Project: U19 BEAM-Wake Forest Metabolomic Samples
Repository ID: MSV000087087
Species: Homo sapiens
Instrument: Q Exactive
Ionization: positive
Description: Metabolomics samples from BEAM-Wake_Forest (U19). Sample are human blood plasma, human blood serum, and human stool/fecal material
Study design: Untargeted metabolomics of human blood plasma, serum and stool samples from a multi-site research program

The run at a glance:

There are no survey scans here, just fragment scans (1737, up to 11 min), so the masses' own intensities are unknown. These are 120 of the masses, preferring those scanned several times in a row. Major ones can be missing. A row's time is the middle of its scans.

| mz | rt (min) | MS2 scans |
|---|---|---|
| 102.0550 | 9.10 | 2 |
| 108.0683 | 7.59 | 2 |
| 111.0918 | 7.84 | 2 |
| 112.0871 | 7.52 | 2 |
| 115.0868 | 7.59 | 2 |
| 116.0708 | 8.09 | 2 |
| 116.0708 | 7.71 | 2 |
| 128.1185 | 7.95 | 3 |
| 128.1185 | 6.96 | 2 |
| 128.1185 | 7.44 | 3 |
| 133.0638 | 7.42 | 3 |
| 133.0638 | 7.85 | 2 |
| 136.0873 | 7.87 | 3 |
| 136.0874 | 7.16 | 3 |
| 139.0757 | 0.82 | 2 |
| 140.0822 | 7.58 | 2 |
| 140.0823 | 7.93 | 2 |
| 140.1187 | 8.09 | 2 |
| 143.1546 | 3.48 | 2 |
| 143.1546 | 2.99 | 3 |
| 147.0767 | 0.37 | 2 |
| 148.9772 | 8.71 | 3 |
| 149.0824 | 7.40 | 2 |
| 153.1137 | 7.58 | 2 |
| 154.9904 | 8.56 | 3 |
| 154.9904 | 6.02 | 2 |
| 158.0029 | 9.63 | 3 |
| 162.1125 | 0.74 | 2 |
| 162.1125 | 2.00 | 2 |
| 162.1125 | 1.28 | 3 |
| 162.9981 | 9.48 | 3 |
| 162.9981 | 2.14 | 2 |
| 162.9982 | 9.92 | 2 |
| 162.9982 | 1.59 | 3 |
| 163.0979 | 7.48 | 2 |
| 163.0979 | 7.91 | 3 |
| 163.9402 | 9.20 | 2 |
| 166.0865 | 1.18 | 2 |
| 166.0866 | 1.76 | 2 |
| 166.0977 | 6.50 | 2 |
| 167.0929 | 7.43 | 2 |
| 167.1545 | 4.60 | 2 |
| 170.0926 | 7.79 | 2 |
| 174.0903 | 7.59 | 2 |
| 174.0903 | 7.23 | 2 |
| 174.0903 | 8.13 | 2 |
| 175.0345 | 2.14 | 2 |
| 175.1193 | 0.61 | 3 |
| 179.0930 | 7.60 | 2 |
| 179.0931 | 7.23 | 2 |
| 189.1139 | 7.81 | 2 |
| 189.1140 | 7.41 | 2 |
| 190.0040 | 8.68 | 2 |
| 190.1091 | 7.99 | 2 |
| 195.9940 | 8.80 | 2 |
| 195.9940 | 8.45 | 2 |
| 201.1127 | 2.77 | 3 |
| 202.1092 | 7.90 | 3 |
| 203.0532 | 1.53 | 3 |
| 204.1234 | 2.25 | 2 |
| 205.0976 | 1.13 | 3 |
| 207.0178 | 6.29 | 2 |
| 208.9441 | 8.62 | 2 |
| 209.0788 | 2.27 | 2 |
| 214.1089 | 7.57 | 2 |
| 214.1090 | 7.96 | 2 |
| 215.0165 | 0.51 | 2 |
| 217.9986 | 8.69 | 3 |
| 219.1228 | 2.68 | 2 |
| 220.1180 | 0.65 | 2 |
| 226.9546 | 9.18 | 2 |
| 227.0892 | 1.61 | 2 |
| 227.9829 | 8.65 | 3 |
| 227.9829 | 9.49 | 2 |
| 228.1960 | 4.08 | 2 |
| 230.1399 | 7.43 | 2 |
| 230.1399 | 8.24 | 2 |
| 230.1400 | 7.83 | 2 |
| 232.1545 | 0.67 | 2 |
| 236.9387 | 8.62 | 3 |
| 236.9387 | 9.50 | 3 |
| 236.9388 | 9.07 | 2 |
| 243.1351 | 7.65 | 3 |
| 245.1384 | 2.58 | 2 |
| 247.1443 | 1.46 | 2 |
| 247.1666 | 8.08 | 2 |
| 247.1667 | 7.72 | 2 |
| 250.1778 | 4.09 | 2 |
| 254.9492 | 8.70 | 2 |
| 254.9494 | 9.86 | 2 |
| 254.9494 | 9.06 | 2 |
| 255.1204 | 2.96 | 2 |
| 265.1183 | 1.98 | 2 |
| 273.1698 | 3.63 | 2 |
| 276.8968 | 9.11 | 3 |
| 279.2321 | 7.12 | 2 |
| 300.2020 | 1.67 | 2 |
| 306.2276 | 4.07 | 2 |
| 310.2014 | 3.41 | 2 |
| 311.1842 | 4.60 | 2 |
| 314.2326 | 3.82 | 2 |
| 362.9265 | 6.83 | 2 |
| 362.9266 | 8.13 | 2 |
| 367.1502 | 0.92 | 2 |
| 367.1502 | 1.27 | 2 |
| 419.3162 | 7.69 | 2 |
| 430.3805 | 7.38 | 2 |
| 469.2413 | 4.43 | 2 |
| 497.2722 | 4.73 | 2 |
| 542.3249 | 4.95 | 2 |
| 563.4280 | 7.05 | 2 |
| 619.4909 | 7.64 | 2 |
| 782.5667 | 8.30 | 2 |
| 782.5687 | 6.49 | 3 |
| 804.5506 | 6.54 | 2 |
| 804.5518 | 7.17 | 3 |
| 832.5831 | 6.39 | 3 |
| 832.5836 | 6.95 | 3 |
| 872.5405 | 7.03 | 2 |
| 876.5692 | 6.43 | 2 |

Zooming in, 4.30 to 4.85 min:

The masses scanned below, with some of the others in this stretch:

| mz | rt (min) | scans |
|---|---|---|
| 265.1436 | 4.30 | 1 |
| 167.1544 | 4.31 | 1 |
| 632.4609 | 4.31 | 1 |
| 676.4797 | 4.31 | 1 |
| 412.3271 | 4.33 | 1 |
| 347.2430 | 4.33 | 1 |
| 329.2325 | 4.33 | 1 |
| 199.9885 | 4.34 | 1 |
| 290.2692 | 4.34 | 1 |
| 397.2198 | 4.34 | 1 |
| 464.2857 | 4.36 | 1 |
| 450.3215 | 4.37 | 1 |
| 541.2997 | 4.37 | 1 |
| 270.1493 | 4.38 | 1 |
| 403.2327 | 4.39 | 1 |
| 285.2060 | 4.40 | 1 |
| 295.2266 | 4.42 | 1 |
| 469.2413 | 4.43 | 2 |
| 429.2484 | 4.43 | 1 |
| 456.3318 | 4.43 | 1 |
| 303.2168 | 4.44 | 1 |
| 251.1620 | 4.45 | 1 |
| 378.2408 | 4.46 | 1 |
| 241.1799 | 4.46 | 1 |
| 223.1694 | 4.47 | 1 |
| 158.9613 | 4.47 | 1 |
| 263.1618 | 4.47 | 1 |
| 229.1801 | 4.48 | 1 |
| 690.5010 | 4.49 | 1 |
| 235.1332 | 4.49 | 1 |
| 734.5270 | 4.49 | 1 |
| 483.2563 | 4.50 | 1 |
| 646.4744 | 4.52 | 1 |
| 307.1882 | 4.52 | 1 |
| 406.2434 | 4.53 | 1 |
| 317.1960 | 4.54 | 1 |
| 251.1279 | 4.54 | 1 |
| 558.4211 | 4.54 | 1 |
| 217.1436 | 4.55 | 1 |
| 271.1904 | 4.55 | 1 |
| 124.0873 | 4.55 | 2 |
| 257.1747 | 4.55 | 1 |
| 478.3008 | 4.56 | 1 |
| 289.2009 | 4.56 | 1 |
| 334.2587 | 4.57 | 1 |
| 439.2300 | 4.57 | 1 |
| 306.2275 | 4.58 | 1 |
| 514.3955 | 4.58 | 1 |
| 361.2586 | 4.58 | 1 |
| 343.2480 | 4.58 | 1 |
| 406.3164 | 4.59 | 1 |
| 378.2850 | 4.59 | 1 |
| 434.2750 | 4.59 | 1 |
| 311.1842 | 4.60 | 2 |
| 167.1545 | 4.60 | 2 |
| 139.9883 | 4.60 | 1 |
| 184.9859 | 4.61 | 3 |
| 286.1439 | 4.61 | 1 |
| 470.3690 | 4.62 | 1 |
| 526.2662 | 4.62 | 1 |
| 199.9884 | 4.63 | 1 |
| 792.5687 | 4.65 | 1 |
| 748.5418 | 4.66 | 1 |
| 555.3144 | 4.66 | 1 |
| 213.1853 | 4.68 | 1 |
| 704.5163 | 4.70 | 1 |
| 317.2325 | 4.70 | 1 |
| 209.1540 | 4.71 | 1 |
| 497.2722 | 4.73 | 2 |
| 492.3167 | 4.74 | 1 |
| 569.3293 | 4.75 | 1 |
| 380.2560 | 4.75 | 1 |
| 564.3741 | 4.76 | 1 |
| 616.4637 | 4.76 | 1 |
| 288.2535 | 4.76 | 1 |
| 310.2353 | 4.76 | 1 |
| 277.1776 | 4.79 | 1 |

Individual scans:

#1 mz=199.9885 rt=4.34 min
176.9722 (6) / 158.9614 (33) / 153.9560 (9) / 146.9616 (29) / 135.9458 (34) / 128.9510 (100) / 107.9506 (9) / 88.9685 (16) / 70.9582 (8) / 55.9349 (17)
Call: Reads as inorganic or metal-containing ion.

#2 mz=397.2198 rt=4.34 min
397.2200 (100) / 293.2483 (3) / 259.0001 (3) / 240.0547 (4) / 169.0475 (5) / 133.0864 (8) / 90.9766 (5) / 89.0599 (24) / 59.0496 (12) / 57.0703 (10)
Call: Best ion formula, uncertain: C19H34NaO7+. This ion alone may not settle the call.
Fragment ions: 57.0703 = C4H9+; 59.0496 = C3H7O+; 89.0599 = C4H9O2+; 133.0864 = C6H13O3+; 169.0475 = C6H10NaO4+; 397.2200 = precursor

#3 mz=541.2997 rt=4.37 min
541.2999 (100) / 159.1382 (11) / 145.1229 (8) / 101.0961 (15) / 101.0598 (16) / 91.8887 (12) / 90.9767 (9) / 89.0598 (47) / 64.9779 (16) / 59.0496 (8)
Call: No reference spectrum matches. No formula scored well. Fragments with one fitting formula: 159.1382 C9H19O2+, 145.1229 C8H17O2+, 101.0961 C6H13O+, 101.0598 C5H9O2+, 89.0598 C4H9O2+, 59.0496 C3H7O+. Possible markers: 89.0598 (polyethylene glycol unit).

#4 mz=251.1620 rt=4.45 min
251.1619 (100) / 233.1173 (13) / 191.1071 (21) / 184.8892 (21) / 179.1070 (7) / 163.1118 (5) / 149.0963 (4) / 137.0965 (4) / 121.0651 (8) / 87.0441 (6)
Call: Ion formula C13H24NaO3+; adduct and structure open. This ion alone may not settle the call.

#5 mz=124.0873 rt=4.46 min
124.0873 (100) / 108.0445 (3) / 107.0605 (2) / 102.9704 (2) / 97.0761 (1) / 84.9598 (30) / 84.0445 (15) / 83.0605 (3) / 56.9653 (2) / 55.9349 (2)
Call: Best ion formula, uncertain: C6H10N3+. The call may need more than this one scan.

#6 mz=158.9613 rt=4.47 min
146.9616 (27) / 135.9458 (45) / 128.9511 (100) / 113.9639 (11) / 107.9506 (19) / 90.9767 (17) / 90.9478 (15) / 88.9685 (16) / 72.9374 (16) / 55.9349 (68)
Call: Reads as salt cluster ion.

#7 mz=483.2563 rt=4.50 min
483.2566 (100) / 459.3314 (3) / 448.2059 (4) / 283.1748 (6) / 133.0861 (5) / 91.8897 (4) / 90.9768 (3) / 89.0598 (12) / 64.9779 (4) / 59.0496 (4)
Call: Ion formula C23H40NaO9+; adduct and structure open. A better scan would help confirm this.

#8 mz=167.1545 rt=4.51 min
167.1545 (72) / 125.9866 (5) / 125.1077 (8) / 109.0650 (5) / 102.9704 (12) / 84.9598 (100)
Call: Best ion formula, uncertain: C10H19N2+. The call may need more than this one scan. Much of the strong signal is not assigned to this ion.

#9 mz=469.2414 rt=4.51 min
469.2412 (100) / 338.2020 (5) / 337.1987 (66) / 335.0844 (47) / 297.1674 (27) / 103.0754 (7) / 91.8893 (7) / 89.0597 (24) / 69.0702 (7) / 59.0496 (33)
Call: Ion C22H38NaO9+, likely [M+Na]+ of C22H38O9; structure open. This ion alone may not settle the call.
Fragment ions: 59.0496 = C3H7O+; 69.0702 = C5H9+; 89.0597 = C4H9O2+; 103.0754 = C5H11O2+; 297.1674 = C14H26NaO5+ loss of C8H12O4; 337.1987 = C17H30NaO5+ loss of C5H8O4; 469.2412 = precursor

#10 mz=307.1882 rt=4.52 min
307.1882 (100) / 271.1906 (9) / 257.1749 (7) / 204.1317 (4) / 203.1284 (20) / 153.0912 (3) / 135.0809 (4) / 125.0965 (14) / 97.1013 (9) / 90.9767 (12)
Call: Ion formula C16H28NaO4+; adduct and structure open. This ion alone may not settle the call.
Fragment ions: 97.1013 = C7H13+; 125.0965 = C8H13O+ loss of C8H15NaO3; 135.0809 = C9H11O+; 153.0912 = C9H13O2+ loss of C7H15NaO2; 203.1284 = C10H19O4+ loss of C6H9Na; 257.1749 = C14H25O4+ loss of C2H3Na; 271.1906 = C15H27O4+ loss of CHNa; 307.1882 = precursor

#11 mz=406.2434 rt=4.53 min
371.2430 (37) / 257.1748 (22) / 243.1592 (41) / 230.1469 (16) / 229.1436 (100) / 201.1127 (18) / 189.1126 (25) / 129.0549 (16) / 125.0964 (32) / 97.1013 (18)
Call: Ion C19H36NO8+, likely [M+NH4]+ of C19H32O8; structure open.
Fragment ions: 97.1013 = C7H13+; 125.0964 = C8H13O+; 129.0549 = C6H9O3+; 189.1126 = C9H17O4+; 201.1127 = C10H17O4+; 229.1436 = C12H21O4+ loss of C7H15NO4; 243.1592 = C13H23O4+ loss of C6H13NO4; 257.1748 = C14H25O4+ loss of C5H11NO4

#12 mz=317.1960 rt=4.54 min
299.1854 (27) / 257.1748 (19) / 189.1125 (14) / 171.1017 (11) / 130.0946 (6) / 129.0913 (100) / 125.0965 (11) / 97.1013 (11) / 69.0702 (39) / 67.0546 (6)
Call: Ion C16H29O6+, likely [M+H]+ of C16H28O6; structure open. Class: Fatty Acyls.
Fragment ions: 67.0546 = C5H7+; 69.0702 = C5H9+; 97.1013 = C7H13+; 125.0965 = C8H13O+ loss of C8H16O5; 129.0913 = C7H13O2+ loss of C9H16O4; 171.1017 = C9H15O3+ loss of C7H14O3; 189.1125 = C9H17O4+ loss of C7H12O2; 257.1748 = C14H25O4+ loss of C2H4O2; 299.1854 = C16H27O5+ loss of H2O
Chance of each structure for C16H28O6 [M+H]+: CC(=O)OCC(C)(C)COC(=O)CCCCCCCC(=O)O (in silico): 0.21; not listed: 0.79

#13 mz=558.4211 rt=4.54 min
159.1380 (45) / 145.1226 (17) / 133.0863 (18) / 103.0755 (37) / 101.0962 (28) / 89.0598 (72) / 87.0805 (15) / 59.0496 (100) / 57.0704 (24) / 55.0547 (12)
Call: Ion C27H60NO10+, likely [M+NH4]+ of C27H56O10; structure open.
Fragment ions: 55.0547 = C4H7+; 57.0704 = C4H9+; 59.0496 = C3H7O+; 87.0805 = C5H11O+; 89.0598 = C4H9O2+; 101.0962 = C6H13O+; 103.0755 = C5H11O2+; 133.0863 = C6H13O3+; 145.1226 = C8H17O2+; 159.1380 = C9H19O2+

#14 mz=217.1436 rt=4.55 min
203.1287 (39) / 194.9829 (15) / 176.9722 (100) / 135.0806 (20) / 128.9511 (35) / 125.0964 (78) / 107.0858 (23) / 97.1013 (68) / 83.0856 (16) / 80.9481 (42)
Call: Ion formula C11H21O4+; adduct and structure open. Class: Fatty Acyls.
Fragment ions: 83.0856 = C6H11+ loss of C5H10O4; 97.1013 = C7H13+ loss of C4H8O4; 107.0858 = C8H11+; 125.0964 = C8H13O+ loss of C3H8O3; 135.0806 = C9H11O+; 203.1287 = C10H19O4+ loss of CH2

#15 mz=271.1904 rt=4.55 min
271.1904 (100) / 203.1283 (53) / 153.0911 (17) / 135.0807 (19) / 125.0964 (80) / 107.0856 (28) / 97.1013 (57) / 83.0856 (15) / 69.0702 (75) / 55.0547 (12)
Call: Ion formula C15H27O4+; adduct and structure open. Possibly formed in the source.
Fragment ions: 55.0547 = C4H7+; 69.0702 = C5H9+; 83.0856 = C6H11+ loss of C9H16O4; 97.1013 = C7H13+ loss of C8H14O4; 107.0856 = C8H11+ loss of C7H16O4; 125.0964 = C8H13O+ loss of C7H14O3; 135.0807 = C9H11O+; 153.0911 = C9H13O2+ loss of C6H14O2; 203.1283 = C10H19O4+ loss of C5H8; 271.1904 = precursor

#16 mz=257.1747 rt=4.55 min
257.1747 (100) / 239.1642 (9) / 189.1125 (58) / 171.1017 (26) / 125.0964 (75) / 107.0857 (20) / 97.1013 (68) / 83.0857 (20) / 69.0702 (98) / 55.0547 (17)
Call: Ion formula C14H25O4+; adduct and structure open. Possibly formed in the source.
Fragment ions: 55.0547 = C4H7+; 69.0702 = C5H9+ loss of C9H16O4; 83.0857 = C6H11+ loss of C8H14O4; 97.1013 = C7H13+ loss of C7H12O4; 107.0857 = C8H11+ loss of C6H14O4; 125.0964 = C8H13O+ loss of C6H12O3; 171.1017 = C9H15O3+ loss of C5H10O; 189.1125 = C9H17O4+ loss of C5H8; 239.1642 = C14H23O3+ loss of H2O; 257.1747 = precursor

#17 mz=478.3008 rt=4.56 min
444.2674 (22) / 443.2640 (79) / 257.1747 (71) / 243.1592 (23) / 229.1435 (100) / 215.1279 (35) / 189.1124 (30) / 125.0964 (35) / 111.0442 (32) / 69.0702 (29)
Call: Ion C23H44NO9+, likely [M+NH4]+ of C23H40O9; structure open.
Fragment ions: 69.0702 = C5H9+; 111.0442 = C6H7O2+; 125.0964 = C8H13O+; 189.1124 = C9H17O4+; 215.1279 = C11H19O4+; 229.1435 = C12H21O4+; 243.1592 = C13H23O4+; 257.1747 = C14H25O4+; 443.2640 = C23H39O8+ loss of H2O + NH3

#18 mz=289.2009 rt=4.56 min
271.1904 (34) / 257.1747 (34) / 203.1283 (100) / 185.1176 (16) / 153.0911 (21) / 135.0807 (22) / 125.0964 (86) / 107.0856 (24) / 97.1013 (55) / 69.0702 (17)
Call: Ion formula C15H29O5+; adduct and structure open. Class: Fatty Acyls.
Fragment ions: 69.0702 = C5H9+; 97.1013 = C7H13+ loss of C8H16O5; 107.0856 = C8H11+; 125.0964 = C8H13O+ loss of C7H16O4; 135.0807 = C9H11O+; 153.0911 = C9H13O2+; 185.1176 = C10H17O3+ loss of C5H12O2; 203.1283 = C10H19O4+ loss of C5H10O; 257.1747 = C14H25O4+ loss of CH4O; 271.1904 = C15H27O4+ loss of H2O

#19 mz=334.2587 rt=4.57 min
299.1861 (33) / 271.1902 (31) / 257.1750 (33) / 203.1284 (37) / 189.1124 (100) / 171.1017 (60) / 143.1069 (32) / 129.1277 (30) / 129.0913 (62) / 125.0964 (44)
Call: Ion C17H36NO5+, likely [M+NH4]+ of C17H32O5; structure open.
Fragment ions: 125.0964 = C8H13O+; 129.0913 = C7H13O2+; 129.1277 = C8H17O+; 143.1069 = C8H15O2+ loss of C9H21NO3; 171.1017 = C9H15O3+; 189.1124 = C9H17O4+ loss of C8H19NO; 203.1284 = C10H19O4+ loss of C7H17NO; 257.1750 = C14H25O4+; 271.1902 = C15H27O4+

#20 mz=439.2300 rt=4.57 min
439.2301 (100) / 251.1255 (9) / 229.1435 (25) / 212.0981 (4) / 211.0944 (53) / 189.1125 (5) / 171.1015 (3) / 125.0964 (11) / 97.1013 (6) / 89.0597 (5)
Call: Ion C21H36NaO8+, likely [M+Na]+ of C21H36O8; structure open.
Fragment ions: 89.0597 = C4H9O2+; 97.1013 = C7H13+; 125.0964 = C8H13O+; 171.1015 = C9H15O3+; 189.1125 = C9H17O4+; 211.0944 = C9H16NaO4+; 229.1435 = C12H21O4+; 251.1255 = C12H20NaO4+ loss of C9H16O4; 439.2301 = precursor
Chance of each structure for C21H36O8 [M+Na]+: 9-[2-(8-carboxyoctanoyloxy)propoxy]-9-oxononanoic acid, CC(COC(=O)CCCCCCCC(=O)O)OC(=O)CCCCCCCC(=O)O: 0.50; O=C(O)CCCCCCCC(=O)OCCCOC(=O)CCCCCCCC(=O)O (in silico): 0.03; not listed: 0.47

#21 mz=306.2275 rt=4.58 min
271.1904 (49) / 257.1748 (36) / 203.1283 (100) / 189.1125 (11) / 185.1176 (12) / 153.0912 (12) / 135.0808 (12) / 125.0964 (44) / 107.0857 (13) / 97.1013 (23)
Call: Ion C15H32NO5+, likely [M+NH4]+ of C15H28O5; structure open.
Fragment ions: 97.1013 = C7H13+; 107.0857 = C8H11+; 125.0964 = C8H13O+; 135.0808 = C9H11O+; 153.0912 = C9H13O2+; 189.1125 = C9H17O4+ loss of C6H15NO; 203.1283 = C10H19O4+ loss of C5H13NO; 257.1748 = C14H25O4+; 271.1904 = C15H27O4+ loss of H2O + NH3
Chance of each structure for C15H28O5 [M+NH4]+: COC(=O)CCCCCCCC(=O)OCC(C)(C)CO (in silico): 0.12; neopentyl glycol sebacate, CC(C)(CO)COC(=O)CCCCCCCCC(=O)O: 0.09; not listed: 0.79

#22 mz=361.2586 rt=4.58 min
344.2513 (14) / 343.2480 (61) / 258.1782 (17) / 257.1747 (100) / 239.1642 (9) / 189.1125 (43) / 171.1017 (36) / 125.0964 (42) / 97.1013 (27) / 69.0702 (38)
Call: Ion C19H37O6+, likely [M+H]+ of C19H36O6; structure open.
Fragment ions: 69.0702 = C5H9+; 97.1013 = C7H13+; 125.0964 = C8H13O+; 171.1017 = C9H15O3+ loss of C10H22O3; 189.1125 = C9H17O4+ loss of C10H20O2; 257.1747 = C14H25O4+ loss of C5H12O2; 343.2480 = C19H35O5+ loss of H2O
Chance of each structure for C19H36O6 [M+H]+: CC(C)(CO)COC(=O)CCCCCCCC(=O)OCC(C)(C)CO (in silico): 0.08; bis(5-hydroxypentyl) nonanedioate, O=C(CCCCCCCC(=O)OCCCCCO)OCCCCCO: 0.07; not listed: 0.85

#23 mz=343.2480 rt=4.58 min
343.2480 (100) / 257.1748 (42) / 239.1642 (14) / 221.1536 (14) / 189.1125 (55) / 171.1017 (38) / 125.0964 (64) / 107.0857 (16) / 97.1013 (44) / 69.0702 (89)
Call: Elutes with scan 22, and together they fit one molecule, C19H36O6, as [M+H]+ there and [M+H-H2O]+ here. The ion is then C19H35O5+.
Fragment ions: 69.0702 = C5H9+; 97.1013 = C7H13+; 107.0857 = C8H11+; 125.0964 = C8H13O+; 171.1017 = C9H15O3+ loss of C10H20O2; 189.1125 = C9H17O4+ loss of C10H18O; 239.1642 = C14H23O3+ loss of C5H12O2; 257.1748 = C14H25O4+ loss of C5H10O; 343.2480 = precursor

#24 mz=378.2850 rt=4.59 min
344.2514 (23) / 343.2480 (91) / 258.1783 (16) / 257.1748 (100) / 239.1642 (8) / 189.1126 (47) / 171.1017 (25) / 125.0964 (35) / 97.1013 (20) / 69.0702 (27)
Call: Appears at about the same time as scan 22, and the two masses fit one molecule, C19H36O6, as [M+H]+ there and [M+NH4]+ here. That would make the ion C19H40NO6+.
Fragment ions: 69.0702 = C5H9+; 97.1013 = C7H13+; 125.0964 = C8H13O+; 171.1017 = C9H15O3+; 189.1126 = C9H17O4+ loss of C10H23NO2; 343.2480 = C19H35O5+ loss of H2O + NH3
Chance of each structure for C19H36O6 [M+NH4]+: CC(C)(CO)COC(=O)CCCCCCCC(=O)OCC(C)(C)CO (in silico): 0.19; bis(5-hydroxypentyl) nonanedioate, O=C(CCCCCCCC(=O)OCCCCCO)OCCCCCO: 0.04; not listed: 0.77

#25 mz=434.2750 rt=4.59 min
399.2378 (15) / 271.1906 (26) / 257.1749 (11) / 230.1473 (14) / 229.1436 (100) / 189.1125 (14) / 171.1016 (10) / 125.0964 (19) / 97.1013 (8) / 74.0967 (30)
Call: Comes out with scan 20, and together they fit one molecule, C21H36O8, as [M+Na]+ there and [M+NH4]+ here. That would make the ion C21H40NO8+.
Fragment ions: 97.1013 = C7H13+; 125.0964 = C8H13O+; 171.1016 = C9H15O3+; 189.1125 = C9H17O4+; 229.1436 = C12H21O4+; 257.1749 = C14H25O4+ loss of C7H15NO4; 271.1906 = C15H27O4+ loss of C6H13NO4; 399.2378 = C21H35O7+ loss of H2O + NH3

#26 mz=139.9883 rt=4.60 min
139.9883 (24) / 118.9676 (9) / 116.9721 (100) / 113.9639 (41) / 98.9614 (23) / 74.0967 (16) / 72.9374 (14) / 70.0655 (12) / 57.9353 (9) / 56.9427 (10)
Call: Reads as inorganic or metal-containing ion.

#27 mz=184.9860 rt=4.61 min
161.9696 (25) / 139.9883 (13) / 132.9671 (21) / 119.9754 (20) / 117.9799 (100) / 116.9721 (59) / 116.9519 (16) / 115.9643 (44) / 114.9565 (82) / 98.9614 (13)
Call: Reads as inorganic or metal-containing ion.

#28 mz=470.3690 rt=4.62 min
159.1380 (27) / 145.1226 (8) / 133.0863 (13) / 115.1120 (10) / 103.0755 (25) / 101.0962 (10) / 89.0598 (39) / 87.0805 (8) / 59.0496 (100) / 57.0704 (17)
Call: Ion C23H52NO8+, likely [M+NH4]+ of C23H48O8; structure open.
Fragment ions: 57.0704 = C4H9+; 59.0496 = C3H7O+; 87.0805 = C5H11O+; 89.0598 = C4H9O2+; 101.0962 = C6H13O+; 103.0755 = C5H11O2+; 115.1120 = C7H15O+; 133.0863 = C6H13O3+; 145.1226 = C8H17O2+; 159.1380 = C9H19O2+
Chance of each structure for C23H48O8 [M+NH4]+: CCCCOCCCOCCOCCOCCOCCOCCOCCOCCCC (in silico): 0.08; CCCCCOCCOCCOCCOCCOCCOCCOCCOCCCC: 0.04; not listed: 0.88

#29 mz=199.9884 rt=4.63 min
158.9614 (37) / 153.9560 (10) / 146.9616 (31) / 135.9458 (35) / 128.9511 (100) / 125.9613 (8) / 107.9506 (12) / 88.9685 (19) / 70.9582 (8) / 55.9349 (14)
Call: Reads as inorganic or metal-containing ion.

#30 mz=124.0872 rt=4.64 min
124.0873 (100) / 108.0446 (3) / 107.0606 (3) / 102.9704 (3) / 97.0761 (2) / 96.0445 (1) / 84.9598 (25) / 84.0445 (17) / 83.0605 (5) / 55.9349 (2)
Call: Best ion formula, uncertain: C6H10N3+. The call may need more than this one scan.

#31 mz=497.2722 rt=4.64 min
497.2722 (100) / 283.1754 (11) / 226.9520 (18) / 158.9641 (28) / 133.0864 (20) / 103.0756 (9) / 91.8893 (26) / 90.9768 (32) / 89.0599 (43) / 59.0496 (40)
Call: Best ion formula, uncertain: C24H42NaO9+. This ion alone may not settle the call.

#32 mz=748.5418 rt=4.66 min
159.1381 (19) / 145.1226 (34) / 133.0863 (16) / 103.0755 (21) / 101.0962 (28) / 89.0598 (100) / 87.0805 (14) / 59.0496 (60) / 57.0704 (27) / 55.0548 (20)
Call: Ion C36H78NO14+, likely [M+NH4]+ of C36H74O14; structure open. Class: Organooxygen compounds.
Fragment ions: 55.0548 = C4H7+; 57.0704 = C4H9+; 59.0496 = C3H7O+; 87.0805 = C5H11O+; 89.0598 = C4H9O2+; 101.0962 = C6H13O+; 103.0755 = C5H11O2+; 133.0863 = C6H13O3+; 145.1226 = C8H17O2+; 159.1381 = C9H19O2+

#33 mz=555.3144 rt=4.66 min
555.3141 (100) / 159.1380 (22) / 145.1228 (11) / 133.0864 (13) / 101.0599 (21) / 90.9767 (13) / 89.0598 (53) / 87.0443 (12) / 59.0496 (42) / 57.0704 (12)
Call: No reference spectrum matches. Ranked ion formulas (unconfirmed): C27H48NaO10+, score 0.23. Fragments with one fitting formula: 159.1380 C9H19O2+, 145.1228 C8H17O2+, 133.0864 C6H13O3+, 101.0599 C5H9O2+, 89.0598 C4H9O2+, 87.0443 C4H7O2+, 59.0496 C3H7O+, 57.0704 C4H9+. Possible markers: 133.0864 (polyethylene glycol unit), 89.0598 (polyethylene glycol unit).

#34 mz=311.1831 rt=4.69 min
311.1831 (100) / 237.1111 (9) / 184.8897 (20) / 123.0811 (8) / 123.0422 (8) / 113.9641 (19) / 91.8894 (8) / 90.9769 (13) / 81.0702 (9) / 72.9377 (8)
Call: Best ion formula, uncertain: C15H28NaO5+. This ion alone may not settle the call.

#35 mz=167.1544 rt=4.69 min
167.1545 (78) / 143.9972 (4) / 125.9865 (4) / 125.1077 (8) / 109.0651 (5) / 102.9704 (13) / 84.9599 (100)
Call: Best ion formula, uncertain: C10H19N2+. The call may need more than this one scan. Much of the strong signal is not assigned to this ion.

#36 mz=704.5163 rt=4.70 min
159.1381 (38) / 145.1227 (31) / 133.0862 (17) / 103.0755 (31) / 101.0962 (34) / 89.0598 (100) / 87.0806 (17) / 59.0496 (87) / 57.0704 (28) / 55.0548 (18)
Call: Ion C34H74NO13+, likely [M+NH4]+ of C34H70O13; structure open.
Fragment ions: 55.0548 = C4H7+; 57.0704 = C4H9+; 59.0496 = C3H7O+; 87.0806 = C5H11O+; 89.0598 = C4H9O2+; 101.0962 = C6H13O+; 103.0755 = C5H11O2+; 133.0862 = C6H13O3+; 145.1227 = C8H17O2+; 159.1381 = C9H19O2+

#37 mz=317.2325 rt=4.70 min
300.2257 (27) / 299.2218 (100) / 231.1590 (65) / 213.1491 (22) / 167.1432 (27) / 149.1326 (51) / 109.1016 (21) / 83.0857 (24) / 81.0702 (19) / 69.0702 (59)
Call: Ion C17H33O5+, likely [M+H]+ of C17H32O5; structure open.
Fragment ions: 69.0702 = C5H9+; 81.0702 = C6H9+; 83.0857 = C6H11+; 109.1016 = C8H13+; 149.1326 = C11H17+; 167.1432 = C11H19O+ loss of C6H14O4; 213.1491 = C12H21O3+ loss of C5H12O2; 231.1590 = C12H23O4+ loss of C5H10O; 299.2218 = C17H31O4+ loss of H2O
Chance of each structure for C17H32O5 [M+H]+: CC(C)(CO)COC(=O)CCCCCCCCCCC(=O)O (in silico): 0.21; 12-(5-hydroxypentoxy)-12-oxododecanoic acid, O=C(O)CCCCCCCCCCC(=O)OCCCCCO: 0.05; not listed: 0.74

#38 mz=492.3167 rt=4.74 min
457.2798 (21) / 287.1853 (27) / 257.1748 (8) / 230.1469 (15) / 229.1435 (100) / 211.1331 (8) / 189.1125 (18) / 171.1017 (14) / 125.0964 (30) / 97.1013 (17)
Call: Ion C24H46NO9+, likely [M+NH4]+ of C24H42O9; structure open.
Fragment ions: 97.1013 = C7H13+; 125.0964 = C8H13O+; 171.1017 = C9H15O3+; 189.1125 = C9H17O4+; 211.1331 = C12H19O3+; 229.1435 = C12H21O4+; 257.1748 = C14H25O4+; 287.1853 = C15H27O5+; 457.2798 = C24H41O8+ loss of H2O + NH3

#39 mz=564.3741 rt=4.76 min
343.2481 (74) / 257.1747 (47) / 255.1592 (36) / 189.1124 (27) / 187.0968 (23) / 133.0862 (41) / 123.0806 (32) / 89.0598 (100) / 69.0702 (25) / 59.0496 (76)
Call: Ion C28H54NO10+, likely [M+NH4]+ of C28H50O10; structure open.
Fragment ions: 59.0496 = C3H7O+; 69.0702 = C5H9+; 89.0598 = C4H9O2+; 123.0806 = C8H11O+; 133.0862 = C6H13O3+; 187.0968 = C9H15O4+; 189.1124 = C9H17O4+; 255.1592 = C14H23O4+; 257.1747 = C14H25O4+; 343.2481 = C19H35O5+

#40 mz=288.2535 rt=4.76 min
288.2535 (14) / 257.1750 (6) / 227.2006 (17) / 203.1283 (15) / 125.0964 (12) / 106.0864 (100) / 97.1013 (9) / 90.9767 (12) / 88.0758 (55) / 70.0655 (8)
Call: Tentative: Lauryl diethanolamide (C16H33NO3, [M+H]+), CCCCCCCCCCCC(=O)N(CCO)CCO, or a close isomer. Chain isomers are possible.
Fragment ions: 70.0655 = C4H8N+; 88.0758 = C4H10NO+; 97.1013 = C7H13+ loss of C9H21NO3; 106.0864 = C4H12NO2+ loss of C12H22O; 227.2006 = C14H27O2+ loss of C2H7NO; 288.2535 = precursor

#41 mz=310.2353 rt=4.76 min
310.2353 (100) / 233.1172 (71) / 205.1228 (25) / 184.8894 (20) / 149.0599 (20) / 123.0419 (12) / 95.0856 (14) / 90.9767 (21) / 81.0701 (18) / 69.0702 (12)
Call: Elutes with scan 40, and together they fit one molecule, C16H33NO3, as [M+H]+ there and [M+Na]+ here. That would make the ion C16H33NNaO3+.

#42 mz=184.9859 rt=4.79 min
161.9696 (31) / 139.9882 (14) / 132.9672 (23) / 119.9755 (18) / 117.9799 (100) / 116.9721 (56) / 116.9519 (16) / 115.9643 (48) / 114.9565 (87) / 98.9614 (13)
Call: Reads as inorganic or metal-containing ion.

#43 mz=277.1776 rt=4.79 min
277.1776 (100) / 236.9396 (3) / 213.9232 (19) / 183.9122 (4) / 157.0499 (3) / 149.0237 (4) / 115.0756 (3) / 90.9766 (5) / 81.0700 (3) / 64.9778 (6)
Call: Ion formula C15H26NaO3+; adduct and structure open. This ion alone may not settle the call.

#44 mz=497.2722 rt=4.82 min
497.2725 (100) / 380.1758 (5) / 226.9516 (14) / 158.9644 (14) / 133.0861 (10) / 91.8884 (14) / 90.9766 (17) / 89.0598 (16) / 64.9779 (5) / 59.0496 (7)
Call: Appears at about the same time as scan 38, and the two masses fit one molecule, C24H42O9, as [M+NH4]+ there and [M+Na]+ here. That would make the ion C24H42NaO9+.

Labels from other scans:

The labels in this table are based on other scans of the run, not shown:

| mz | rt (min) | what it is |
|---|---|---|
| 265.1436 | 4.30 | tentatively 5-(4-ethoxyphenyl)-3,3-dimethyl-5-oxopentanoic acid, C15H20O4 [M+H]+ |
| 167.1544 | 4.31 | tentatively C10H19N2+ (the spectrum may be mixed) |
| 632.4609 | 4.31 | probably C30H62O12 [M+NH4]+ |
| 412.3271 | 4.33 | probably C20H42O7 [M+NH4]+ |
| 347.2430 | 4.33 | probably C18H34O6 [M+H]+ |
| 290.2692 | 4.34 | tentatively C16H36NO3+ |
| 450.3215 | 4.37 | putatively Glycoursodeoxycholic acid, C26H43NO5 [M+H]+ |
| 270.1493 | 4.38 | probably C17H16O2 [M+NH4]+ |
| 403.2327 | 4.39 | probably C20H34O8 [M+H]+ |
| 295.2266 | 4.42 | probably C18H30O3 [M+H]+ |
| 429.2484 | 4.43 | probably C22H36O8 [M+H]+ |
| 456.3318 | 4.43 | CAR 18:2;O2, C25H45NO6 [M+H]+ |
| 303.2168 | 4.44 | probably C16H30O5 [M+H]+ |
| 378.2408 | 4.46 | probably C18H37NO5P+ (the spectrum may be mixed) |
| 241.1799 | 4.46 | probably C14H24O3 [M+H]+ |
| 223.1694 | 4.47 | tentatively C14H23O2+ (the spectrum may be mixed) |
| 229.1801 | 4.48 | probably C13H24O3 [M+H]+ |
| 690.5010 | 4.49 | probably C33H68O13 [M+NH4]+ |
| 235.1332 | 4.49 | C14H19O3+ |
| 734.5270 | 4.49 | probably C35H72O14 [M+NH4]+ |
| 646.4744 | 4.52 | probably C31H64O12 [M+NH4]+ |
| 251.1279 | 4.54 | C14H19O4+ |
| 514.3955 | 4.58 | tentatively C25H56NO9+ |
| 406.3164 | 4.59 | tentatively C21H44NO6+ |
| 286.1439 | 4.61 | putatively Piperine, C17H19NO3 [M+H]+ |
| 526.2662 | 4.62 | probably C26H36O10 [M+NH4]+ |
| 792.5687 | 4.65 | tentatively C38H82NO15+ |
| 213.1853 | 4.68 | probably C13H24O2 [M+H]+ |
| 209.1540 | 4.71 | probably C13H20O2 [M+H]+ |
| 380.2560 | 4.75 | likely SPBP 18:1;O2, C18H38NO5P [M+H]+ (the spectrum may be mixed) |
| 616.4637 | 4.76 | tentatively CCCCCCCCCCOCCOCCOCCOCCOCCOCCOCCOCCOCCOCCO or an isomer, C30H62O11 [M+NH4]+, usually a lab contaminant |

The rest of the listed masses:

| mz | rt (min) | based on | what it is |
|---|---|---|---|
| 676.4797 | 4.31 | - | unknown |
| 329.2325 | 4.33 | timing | probably [M+H-H2O]+ of the molecule that gives 347.2430 (C18H34O6) |
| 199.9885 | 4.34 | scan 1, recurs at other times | probably an inorganic or metal-containing ion (perhaps background, or a peak's tail) |
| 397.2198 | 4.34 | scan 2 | tentatively C19H34NaO7+ |
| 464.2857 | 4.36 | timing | probably [M+NH4]+ of the molecule that gives 469.2413 (C22H38O9) |
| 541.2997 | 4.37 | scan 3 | unknown |
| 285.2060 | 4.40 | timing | probably [M+H-H2O]+ of the molecule that gives 303.2168 (C16H30O5) |
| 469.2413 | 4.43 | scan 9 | probably C22H38O9 [M+Na]+ |
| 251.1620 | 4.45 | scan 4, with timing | probably [M+Na]+ of the molecule that gives 229.1801 (C13H24O3) |
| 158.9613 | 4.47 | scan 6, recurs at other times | probably a salt cluster ion (perhaps background, or a peak's tail) |
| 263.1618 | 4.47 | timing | probably [M+Na]+ of the molecule that gives 241.1799 (C14H24O3) |
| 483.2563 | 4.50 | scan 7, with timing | probably [M+Na]+ of the molecule that gives 478.3008 (C23H40O9) |
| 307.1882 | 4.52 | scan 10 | probably C16H28NaO4+ |
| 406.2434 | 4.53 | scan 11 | probably C19H32O8 [M+NH4]+ |
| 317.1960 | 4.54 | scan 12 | probably C16H28O6 [M+H]+ |
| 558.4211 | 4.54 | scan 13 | probably C27H56O10 [M+NH4]+ |
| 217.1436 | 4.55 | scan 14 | C11H21O4+ |
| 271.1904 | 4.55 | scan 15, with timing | probably [M+H-H2O]+ of the molecule that gives 306.2275 (C15H28O5) |
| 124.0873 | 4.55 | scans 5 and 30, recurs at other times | tentatively C6H10N3+ (perhaps background, or a peak's tail) |
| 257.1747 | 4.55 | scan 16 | C14H25O4+ |
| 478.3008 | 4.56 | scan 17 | probably C23H40O9 [M+NH4]+ |
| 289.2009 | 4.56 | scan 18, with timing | probably [M+H]+ of the molecule that gives 306.2275 (C15H28O5) |
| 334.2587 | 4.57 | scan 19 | probably C17H32O5 [M+NH4]+ |
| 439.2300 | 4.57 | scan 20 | probably C21H36O8 [M+Na]+ |
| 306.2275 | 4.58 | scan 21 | probably C15H28O5 [M+NH4]+ |
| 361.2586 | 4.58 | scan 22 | probably C19H36O6 [M+H]+ |
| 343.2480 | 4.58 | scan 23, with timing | probably [M+H-H2O]+ of the molecule that gives 361.2586 (C19H36O6) |
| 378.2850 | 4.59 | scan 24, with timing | probably [M+NH4]+ of the molecule that gives 361.2586 (C19H36O6) |
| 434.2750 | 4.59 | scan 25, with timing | probably [M+NH4]+ of the molecule that gives 439.2300 (C21H36O8) |
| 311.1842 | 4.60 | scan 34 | tentatively C15H28NaO5+ |
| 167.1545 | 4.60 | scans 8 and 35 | tentatively C10H19N2+ (the spectrum may be mixed) |
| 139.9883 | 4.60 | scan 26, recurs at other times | probably an inorganic or metal-containing ion (perhaps background, or a peak's tail) |
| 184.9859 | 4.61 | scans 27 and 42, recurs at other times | probably an inorganic or metal-containing ion (perhaps background, or a peak's tail) |
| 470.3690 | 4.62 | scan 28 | probably C23H48O8 [M+NH4]+ |
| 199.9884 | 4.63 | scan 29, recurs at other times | probably an inorganic or metal-containing ion (perhaps background, or a peak's tail) |
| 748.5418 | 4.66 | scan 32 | probably C36H74O14 [M+NH4]+ |
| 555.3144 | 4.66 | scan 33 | unknown |
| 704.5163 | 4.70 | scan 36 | probably C34H70O13 [M+NH4]+ |
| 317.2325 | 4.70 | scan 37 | probably C17H32O5 [M+H]+ |
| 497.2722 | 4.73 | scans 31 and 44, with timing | probably [M+Na]+ of the molecule that gives 492.3167 (C24H42O9) |
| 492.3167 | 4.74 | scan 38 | probably C24H42O9 [M+NH4]+ |
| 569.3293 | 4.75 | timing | probably [M+Na]+ of the molecule that gives 564.3741 (C28H50O10) |
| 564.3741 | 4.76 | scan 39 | probably C28H50O10 [M+NH4]+ |
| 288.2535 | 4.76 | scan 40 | tentatively Lauryl diethanolamide or an isomer, C16H33NO3 [M+H]+, usually a lab contaminant |
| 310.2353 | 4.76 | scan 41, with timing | probably [M+Na]+ of the molecule that gives 288.2535 (tentatively Lauryl diethanolamide or an isomer), usually a lab contaminant |
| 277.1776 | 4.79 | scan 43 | probably C15H26NaO3+ |

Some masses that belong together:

- At 4.33 min, 2 masses probably come from one molecule, C18H34O6: 347.2430 [M+H]+ and 329.2325 [M+H-H2O]+.
- At 4.43 min, 2 masses probably come from one molecule, C22H38O9: 469.2413 [M+Na]+ and 464.2857 [M+NH4]+.
- At 4.44 min, 2 masses probably come from one molecule, C16H30O5: 303.2168 [M+H]+ and 285.2060 [M+H-H2O]+.
- At 4.46 min, 2 masses probably come from one molecule, C14H24O3: 241.1799 [M+H]+ and 263.1618 [M+Na]+.
- At 4.48 min, 2 masses probably come from one molecule, C13H24O3: 229.1801 [M+H]+ and 251.1620 [M+Na]+.
- At 4.56 min, 2 masses probably come from one molecule, C23H40O9: 478.3008 [M+NH4]+ and 483.2563 [M+Na]+.
- At 4.57 min, 2 masses probably come from one molecule, C21H36O8: 439.2300 [M+Na]+ and 434.2750 [M+NH4]+.
- At 4.58 min, 3 masses probably come from one molecule, C15H28O5: 306.2275 [M+NH4]+, 289.2009 [M+H]+ and 271.1904 [M+H-H2O]+.
- At 4.58 min, 3 masses probably come from one molecule, C19H36O6: 361.2586 [M+H]+, 378.2850 [M+NH4]+ and 343.2480 [M+H-H2O]+.
- At 4.74 min, 2 masses probably come from one molecule, C24H42O9: 492.3167 [M+NH4]+ and 497.2722 [M+Na]+.
- At 4.76 min, 2 masses probably come from one molecule, C28H50O10: 564.3741 [M+NH4]+ and 569.3293 [M+Na]+.
- At 4.76 min, 2 masses probably come from one molecule, tentatively Lauryl diethanolamide or an isomer (C16H33NO3), usually a lab contaminant: 288.2535 [M+H]+ and 310.2353 [M+Na]+.